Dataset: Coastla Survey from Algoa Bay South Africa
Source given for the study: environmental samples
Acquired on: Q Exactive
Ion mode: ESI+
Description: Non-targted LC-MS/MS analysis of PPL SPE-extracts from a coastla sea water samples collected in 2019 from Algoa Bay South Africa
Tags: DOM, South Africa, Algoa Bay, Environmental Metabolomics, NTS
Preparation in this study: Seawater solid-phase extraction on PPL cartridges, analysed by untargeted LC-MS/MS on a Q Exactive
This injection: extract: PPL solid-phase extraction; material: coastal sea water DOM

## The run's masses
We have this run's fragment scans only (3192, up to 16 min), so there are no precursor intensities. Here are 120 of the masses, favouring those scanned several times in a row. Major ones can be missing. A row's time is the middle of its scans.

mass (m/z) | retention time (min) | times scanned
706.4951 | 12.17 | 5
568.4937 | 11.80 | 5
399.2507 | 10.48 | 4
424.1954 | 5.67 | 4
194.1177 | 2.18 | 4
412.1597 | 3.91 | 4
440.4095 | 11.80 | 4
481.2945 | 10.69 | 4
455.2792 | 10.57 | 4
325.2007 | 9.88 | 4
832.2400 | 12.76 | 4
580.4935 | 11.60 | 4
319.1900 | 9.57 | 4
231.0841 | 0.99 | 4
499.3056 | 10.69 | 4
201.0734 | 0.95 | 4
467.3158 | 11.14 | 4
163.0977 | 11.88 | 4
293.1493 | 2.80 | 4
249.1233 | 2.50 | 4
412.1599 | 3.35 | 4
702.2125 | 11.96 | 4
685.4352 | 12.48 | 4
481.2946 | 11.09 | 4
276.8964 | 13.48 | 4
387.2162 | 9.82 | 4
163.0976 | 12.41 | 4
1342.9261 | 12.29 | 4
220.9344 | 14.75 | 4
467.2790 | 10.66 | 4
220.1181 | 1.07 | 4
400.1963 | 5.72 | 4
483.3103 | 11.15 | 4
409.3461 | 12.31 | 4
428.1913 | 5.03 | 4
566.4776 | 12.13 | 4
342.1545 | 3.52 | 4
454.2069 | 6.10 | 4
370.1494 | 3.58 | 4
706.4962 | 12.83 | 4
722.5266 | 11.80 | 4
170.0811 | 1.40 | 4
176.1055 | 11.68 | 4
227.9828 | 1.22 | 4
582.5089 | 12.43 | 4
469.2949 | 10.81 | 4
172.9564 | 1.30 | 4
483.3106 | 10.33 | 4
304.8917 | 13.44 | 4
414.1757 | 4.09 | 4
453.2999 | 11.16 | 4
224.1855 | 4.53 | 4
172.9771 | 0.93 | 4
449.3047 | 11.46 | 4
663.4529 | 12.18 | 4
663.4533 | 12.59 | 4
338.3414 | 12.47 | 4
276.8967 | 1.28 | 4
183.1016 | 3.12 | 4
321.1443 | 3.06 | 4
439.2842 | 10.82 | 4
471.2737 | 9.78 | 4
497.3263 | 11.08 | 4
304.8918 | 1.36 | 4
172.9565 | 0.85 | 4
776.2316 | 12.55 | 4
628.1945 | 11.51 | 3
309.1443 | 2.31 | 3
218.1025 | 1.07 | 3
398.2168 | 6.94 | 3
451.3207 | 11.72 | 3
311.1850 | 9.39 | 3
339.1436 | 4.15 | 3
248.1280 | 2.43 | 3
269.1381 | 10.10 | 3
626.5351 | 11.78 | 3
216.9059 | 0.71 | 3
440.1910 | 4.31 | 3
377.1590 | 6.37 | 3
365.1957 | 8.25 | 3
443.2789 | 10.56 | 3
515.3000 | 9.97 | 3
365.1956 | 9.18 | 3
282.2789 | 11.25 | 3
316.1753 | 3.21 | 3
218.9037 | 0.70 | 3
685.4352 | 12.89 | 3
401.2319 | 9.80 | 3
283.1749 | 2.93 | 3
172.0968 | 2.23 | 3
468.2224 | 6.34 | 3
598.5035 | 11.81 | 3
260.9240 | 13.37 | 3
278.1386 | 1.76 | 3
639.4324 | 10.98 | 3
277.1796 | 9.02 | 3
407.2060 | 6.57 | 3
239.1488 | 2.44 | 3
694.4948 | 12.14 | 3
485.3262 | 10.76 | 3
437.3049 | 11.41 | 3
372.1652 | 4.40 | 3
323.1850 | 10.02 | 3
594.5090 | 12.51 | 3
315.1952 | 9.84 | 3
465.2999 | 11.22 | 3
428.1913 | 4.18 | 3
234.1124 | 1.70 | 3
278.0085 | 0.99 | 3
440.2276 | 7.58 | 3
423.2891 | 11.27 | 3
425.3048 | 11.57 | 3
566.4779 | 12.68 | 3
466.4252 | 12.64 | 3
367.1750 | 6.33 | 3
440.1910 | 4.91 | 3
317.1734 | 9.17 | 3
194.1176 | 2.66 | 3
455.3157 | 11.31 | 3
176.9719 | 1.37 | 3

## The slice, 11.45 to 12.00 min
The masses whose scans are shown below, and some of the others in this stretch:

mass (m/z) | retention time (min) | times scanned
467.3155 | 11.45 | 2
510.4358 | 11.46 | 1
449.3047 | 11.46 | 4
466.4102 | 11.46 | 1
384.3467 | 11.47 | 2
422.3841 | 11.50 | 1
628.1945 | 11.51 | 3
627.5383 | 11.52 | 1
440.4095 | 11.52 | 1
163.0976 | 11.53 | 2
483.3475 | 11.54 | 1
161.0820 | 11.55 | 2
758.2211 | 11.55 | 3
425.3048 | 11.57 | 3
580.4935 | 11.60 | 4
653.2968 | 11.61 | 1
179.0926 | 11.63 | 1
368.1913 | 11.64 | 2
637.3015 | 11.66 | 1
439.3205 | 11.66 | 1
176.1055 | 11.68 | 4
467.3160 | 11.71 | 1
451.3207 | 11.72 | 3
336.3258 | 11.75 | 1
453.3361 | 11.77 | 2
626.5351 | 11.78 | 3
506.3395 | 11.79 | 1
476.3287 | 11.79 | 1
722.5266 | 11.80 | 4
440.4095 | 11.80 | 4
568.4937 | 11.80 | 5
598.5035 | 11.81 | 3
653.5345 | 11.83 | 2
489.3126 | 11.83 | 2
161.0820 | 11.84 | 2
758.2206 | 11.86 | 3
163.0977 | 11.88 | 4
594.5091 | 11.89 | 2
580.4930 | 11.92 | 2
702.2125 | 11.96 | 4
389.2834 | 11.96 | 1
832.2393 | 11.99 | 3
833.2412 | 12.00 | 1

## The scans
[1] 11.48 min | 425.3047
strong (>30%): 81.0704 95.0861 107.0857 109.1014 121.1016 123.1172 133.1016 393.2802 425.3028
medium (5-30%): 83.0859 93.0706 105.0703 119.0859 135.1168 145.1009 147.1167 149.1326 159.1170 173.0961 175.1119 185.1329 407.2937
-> The ion is C28H41O3+.

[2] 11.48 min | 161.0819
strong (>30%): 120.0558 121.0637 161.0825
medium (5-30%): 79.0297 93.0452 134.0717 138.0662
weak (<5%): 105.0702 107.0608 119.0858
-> The ion is C8H9N4+.

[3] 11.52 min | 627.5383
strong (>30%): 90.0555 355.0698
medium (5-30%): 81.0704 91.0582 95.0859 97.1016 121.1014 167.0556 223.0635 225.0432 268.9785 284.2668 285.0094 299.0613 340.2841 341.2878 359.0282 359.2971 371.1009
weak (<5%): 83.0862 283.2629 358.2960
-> Ion formula probably C37H72NO6+. The selected precursor is its M+1 isotope peak.

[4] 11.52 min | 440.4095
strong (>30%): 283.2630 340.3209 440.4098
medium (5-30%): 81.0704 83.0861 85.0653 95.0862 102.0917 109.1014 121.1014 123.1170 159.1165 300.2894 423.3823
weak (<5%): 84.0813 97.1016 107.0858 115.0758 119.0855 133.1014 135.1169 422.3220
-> Likely formula C27H53NO3 ([M+H]+, ion C27H54NO3+).
Ranked candidates for C27H53NO3 [M+H]+: CCCCCCCCCCCCCCCC(=O)OCCN1C(C)(C)CC(O)CC1(C)C (in silico), p=20%; something else, p=80%

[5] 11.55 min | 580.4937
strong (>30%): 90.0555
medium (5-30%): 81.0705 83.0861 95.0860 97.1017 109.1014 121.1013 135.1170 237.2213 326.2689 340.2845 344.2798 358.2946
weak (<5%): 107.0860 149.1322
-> Likely formula C35H65NO5 ([M+H]+, ion C35H66NO5+). Class: Carboxylic acids and derivatives.
Ranked candidates for C35H65NO5 [M+H]+: COC(=O)CNC(=O)CC(CCCCCCCCCCCC(C)C)OC(=O)CCC=CCCCCCCCC(C)C, p=28%; something else, p=72%

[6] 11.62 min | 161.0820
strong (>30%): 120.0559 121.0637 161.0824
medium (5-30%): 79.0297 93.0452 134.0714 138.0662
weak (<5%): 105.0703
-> The ion is C8H9N4+.

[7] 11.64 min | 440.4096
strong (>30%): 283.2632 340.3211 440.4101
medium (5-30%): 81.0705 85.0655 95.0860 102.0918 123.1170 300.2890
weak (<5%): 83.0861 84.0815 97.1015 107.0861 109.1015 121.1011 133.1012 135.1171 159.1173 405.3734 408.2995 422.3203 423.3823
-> Likely formula C27H53NO3 ([M+H]+, ion C27H54NO3+).
Ranked candidates for C27H53NO3 [M+H]+: CCCCCCCCCCCCCCCC(=O)OCCN1C(C)(C)CC(O)CC1(C)C (in silico), p=20%; something else, p=80%

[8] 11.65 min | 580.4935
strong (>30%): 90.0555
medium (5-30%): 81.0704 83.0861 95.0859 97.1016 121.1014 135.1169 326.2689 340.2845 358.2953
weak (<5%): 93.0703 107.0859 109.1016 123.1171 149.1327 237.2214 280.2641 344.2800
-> Likely formula C35H65NO5 ([M+H]+, ion C35H66NO5+). Class: Carboxylic acids and derivatives.
Ranked candidates for C35H65NO5 [M+H]+: COC(=O)CNC(=O)CC(CCCCCCCCCCCC(C)C)OC(=O)CCC=CCCCCCCCC(C)C, p=28%; something else, p=72%

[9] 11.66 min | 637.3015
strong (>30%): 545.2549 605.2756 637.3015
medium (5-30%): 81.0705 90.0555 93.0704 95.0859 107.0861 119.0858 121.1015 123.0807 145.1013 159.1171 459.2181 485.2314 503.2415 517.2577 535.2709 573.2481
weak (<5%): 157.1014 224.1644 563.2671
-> Likely formula C37H40N4O6 ([M+H]+, ion C37H41N4O6+). Class: Tetrapyrroles and derivatives.

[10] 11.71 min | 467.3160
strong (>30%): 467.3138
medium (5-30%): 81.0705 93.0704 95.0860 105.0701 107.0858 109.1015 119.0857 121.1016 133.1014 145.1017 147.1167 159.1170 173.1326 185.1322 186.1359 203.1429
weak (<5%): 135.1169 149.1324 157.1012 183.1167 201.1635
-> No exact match. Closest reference: enoxolone, CC1(C(=O)O)CCC2(C)CCC3(C)C(=CC(=O)C4C5(C)CCC(O)C(C)(C)C5CCC43C)C2C1 ([M+H-H2O]+ 453.3363), shifted by +13.9793 (+O -H2). That gives C30H43O4+. The scaffold is a hypothesis.

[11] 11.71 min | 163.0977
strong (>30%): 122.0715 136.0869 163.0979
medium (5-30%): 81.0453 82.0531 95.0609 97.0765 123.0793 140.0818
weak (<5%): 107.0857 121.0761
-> The ion is C8H11N4+.

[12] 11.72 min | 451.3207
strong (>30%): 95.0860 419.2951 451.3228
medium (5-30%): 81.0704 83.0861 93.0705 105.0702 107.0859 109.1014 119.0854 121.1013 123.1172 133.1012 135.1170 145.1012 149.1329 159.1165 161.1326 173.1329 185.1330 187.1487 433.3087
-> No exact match. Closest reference: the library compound, CC(=CCCC(C)C1CCC2(C)C3=CCC4C(C)(C)C(=O)CCC4(C)C3CCC12C)C(=O)O ([M+H]+ 455.3520), shifted by -4.0313 (-H4). That gives C30H42O3 ([M+H]+). Treat the relationship as a lead only.

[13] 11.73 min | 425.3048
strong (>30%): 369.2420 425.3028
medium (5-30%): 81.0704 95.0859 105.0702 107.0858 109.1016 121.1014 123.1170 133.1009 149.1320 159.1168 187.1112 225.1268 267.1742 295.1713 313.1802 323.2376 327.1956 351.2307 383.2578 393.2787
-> The ion is C28H41O3+.

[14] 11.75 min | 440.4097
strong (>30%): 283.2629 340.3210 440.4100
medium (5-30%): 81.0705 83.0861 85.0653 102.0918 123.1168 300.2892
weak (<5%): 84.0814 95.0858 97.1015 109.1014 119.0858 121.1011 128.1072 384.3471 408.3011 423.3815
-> Likely formula C27H53NO3 ([M+H]+, ion C27H54NO3+).
Ranked candidates for C27H53NO3 [M+H]+: CCCCCCCCCCCCCCCC(=O)OCCN1C(C)(C)CC(O)CC1(C)C (in silico), p=20%; something else, p=80%

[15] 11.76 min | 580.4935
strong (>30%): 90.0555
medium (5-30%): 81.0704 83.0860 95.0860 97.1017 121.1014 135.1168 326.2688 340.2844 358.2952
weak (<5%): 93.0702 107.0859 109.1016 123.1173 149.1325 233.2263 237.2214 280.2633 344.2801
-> Likely formula C35H65NO5 ([M+H]+, ion C35H66NO5+). Class: Carboxylic acids and derivatives.
Ranked candidates for C35H65NO5 [M+H]+: COC(=O)CNC(=O)CC(CCCCCCCCCCCC(C)C)OC(=O)CCC=CCCCCCCCC(C)C, p=28%; something else, p=72%

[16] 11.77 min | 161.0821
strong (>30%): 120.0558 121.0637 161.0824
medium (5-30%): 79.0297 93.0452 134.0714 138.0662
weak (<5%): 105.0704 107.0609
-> The ion is C8H9N4+.

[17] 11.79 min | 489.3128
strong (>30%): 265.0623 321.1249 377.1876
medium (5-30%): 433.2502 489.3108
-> Likely formula C29H45O4P ([M+H]+, ion C29H46O4P+). Class: Organic phosphoric acids and derivatives.

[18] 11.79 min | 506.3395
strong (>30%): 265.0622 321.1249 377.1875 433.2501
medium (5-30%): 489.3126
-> Elutes with scan 17, and together they fit one molecule, C29H45O4P, as [M+H]+ there and [M+NH4]+ here. [M+NH4]+ of C29H45O4P; best candidate, uncertain: bis(2,4-ditert-butylphenyl) methyl phosphate, COP(=O)(Oc1ccc(C(C)(C)C)cc1C(C)(C)C)Oc1ccc(C(C)(C)C)cc1C(C)(C)C.
Ranked candidates for C29H45O4P [M+NH4]+: bis(2,4-ditert-butylphenyl) methyl phosphate, COP(=O)(Oc1ccc(C(C)(C)C)cc1C(C)(C)C)Oc1ccc(C(C)(C)C)cc1C(C)(C)C, p=64%; something else, p=36%

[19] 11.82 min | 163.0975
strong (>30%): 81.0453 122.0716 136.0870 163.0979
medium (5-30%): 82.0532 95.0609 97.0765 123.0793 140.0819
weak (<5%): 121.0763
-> The ion is C8H11N4+.

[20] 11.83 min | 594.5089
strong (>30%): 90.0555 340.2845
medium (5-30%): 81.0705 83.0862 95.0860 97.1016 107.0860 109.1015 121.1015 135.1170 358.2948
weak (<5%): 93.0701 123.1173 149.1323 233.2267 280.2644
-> Likely formula C36H67NO5 ([M+H]+, ion C36H68NO5+). Class: Carboxylic acids and derivatives.
Ranked candidates for C36H67NO5 [M+H]+: COC(=O)CNC(=O)CC(CCCCCCCCCCCC(C)C)OC(=O)CCC=CCCCCCCCCC(C)C (in silico), p=19%; something else, p=81%

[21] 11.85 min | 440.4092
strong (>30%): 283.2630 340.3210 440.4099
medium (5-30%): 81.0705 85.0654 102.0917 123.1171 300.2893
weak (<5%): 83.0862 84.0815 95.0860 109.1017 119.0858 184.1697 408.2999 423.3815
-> Likely formula C27H53NO3 ([M+H]+, ion C27H54NO3+).
Ranked candidates for C27H53NO3 [M+H]+: CCCCCCCCCCCCCCCC(=O)OCCN1C(C)(C)CC(O)CC1(C)C (in silico), p=20%; something else, p=80%

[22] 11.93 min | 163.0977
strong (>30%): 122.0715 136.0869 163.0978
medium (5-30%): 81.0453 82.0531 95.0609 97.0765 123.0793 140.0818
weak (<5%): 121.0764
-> The ion is C8H11N4+.

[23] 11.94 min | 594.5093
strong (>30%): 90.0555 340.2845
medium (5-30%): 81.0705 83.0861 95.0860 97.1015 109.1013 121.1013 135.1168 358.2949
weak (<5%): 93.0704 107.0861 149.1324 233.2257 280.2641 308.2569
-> Likely formula C36H67NO5 ([M+H]+, ion C36H68NO5+). Class: Carboxylic acids and derivatives.
Ranked candidates for C36H67NO5 [M+H]+: COC(=O)CNC(=O)CC(CCCCCCCCCCCC(C)C)OC(=O)CCC=CCCCCCCCCC(C)C (in silico), p=19%; something else, p=81%

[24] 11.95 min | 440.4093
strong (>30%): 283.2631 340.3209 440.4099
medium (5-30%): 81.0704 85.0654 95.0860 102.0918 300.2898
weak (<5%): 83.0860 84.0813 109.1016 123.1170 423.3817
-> Likely formula C27H53NO3 ([M+H]+, ion C27H54NO3+).
Ranked candidates for C27H53NO3 [M+H]+: CCCCCCCCCCCCCCCC(=O)OCCN1C(C)(C)CC(O)CC1(C)C (in silico), p=20%; something else, p=80%

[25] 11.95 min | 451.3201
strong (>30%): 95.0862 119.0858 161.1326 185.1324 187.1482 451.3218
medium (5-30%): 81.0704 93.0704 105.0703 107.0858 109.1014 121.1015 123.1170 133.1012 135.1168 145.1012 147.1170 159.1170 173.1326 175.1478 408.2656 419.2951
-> The ion is C30H43O3+.

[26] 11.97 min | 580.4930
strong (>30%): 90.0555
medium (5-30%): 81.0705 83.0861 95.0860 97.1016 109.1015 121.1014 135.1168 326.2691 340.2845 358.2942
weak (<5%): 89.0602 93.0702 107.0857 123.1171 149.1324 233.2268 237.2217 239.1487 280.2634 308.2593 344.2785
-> Likely formula C35H65NO5 ([M+H]+, ion C35H66NO5+). Class: Carboxylic acids and derivatives.
Ranked candidates for C35H65NO5 [M+H]+: COC(=O)CNC(=O)CC(CCCCCCCCCCCC(C)C)OC(=O)CCC=CCCCCCCCC(C)C, p=28%; something else, p=72%

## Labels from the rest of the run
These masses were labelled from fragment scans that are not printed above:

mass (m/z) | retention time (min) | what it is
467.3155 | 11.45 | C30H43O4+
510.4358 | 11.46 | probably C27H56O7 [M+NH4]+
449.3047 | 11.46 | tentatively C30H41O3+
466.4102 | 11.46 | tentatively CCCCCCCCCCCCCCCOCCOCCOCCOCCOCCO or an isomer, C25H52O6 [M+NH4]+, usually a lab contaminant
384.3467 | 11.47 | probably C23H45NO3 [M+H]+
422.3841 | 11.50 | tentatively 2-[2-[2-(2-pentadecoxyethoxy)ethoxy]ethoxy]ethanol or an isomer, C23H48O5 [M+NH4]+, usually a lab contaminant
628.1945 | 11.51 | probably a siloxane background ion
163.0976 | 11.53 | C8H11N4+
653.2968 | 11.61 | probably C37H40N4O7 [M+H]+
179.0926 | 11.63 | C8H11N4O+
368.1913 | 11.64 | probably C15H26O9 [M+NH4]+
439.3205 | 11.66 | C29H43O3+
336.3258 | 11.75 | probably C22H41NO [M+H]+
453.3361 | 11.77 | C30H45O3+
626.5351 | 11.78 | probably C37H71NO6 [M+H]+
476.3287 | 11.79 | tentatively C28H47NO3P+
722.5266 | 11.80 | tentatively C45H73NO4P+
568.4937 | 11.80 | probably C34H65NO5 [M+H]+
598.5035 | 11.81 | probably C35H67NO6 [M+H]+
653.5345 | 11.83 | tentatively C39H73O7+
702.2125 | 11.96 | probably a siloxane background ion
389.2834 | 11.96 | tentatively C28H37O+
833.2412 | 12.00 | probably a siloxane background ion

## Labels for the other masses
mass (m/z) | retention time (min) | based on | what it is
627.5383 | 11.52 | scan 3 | perhaps an isotope peak of C37H72NO6+
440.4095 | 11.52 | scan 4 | probably C27H53NO3 [M+H]+
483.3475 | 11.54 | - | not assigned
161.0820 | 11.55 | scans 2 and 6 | C8H9N4+
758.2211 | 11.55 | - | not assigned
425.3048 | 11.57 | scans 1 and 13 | C28H41O3+
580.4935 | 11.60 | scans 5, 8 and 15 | probably C35H65NO5 [M+H]+
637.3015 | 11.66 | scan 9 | probably C37H40N4O6 [M+H]+
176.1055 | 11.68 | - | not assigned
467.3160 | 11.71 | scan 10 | C30H43O4+
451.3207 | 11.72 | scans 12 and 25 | probably C30H42O3 [M+H]+
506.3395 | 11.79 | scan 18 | tentatively bis(2,4-ditert-butylphenyl) methyl phosphate, C29H45O4P [M+NH4]+, usually a lab contaminant
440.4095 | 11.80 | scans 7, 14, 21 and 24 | probably C27H53NO3 [M+H]+
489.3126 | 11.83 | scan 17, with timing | probably [M+H]+ of the molecule that gives 506.3395 (tentatively bis(2,4-ditert-butylphenyl) methyl phosphate), usually a lab contaminant
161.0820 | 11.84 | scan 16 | C8H9N4+
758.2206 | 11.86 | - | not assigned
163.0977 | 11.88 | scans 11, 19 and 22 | C8H11N4+
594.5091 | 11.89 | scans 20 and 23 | probably C36H67NO5 [M+H]+
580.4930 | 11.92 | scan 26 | probably C35H65NO5 [M+H]+
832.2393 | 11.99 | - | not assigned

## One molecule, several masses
- At 11.79 min, 2 masses probably come from one molecule, tentatively bis(2,4-ditert-butylphenyl) methyl phosphate (C29H45O4P), usually a lab contaminant: 506.3395 [M+NH4]+ and 489.3126 [M+H]+.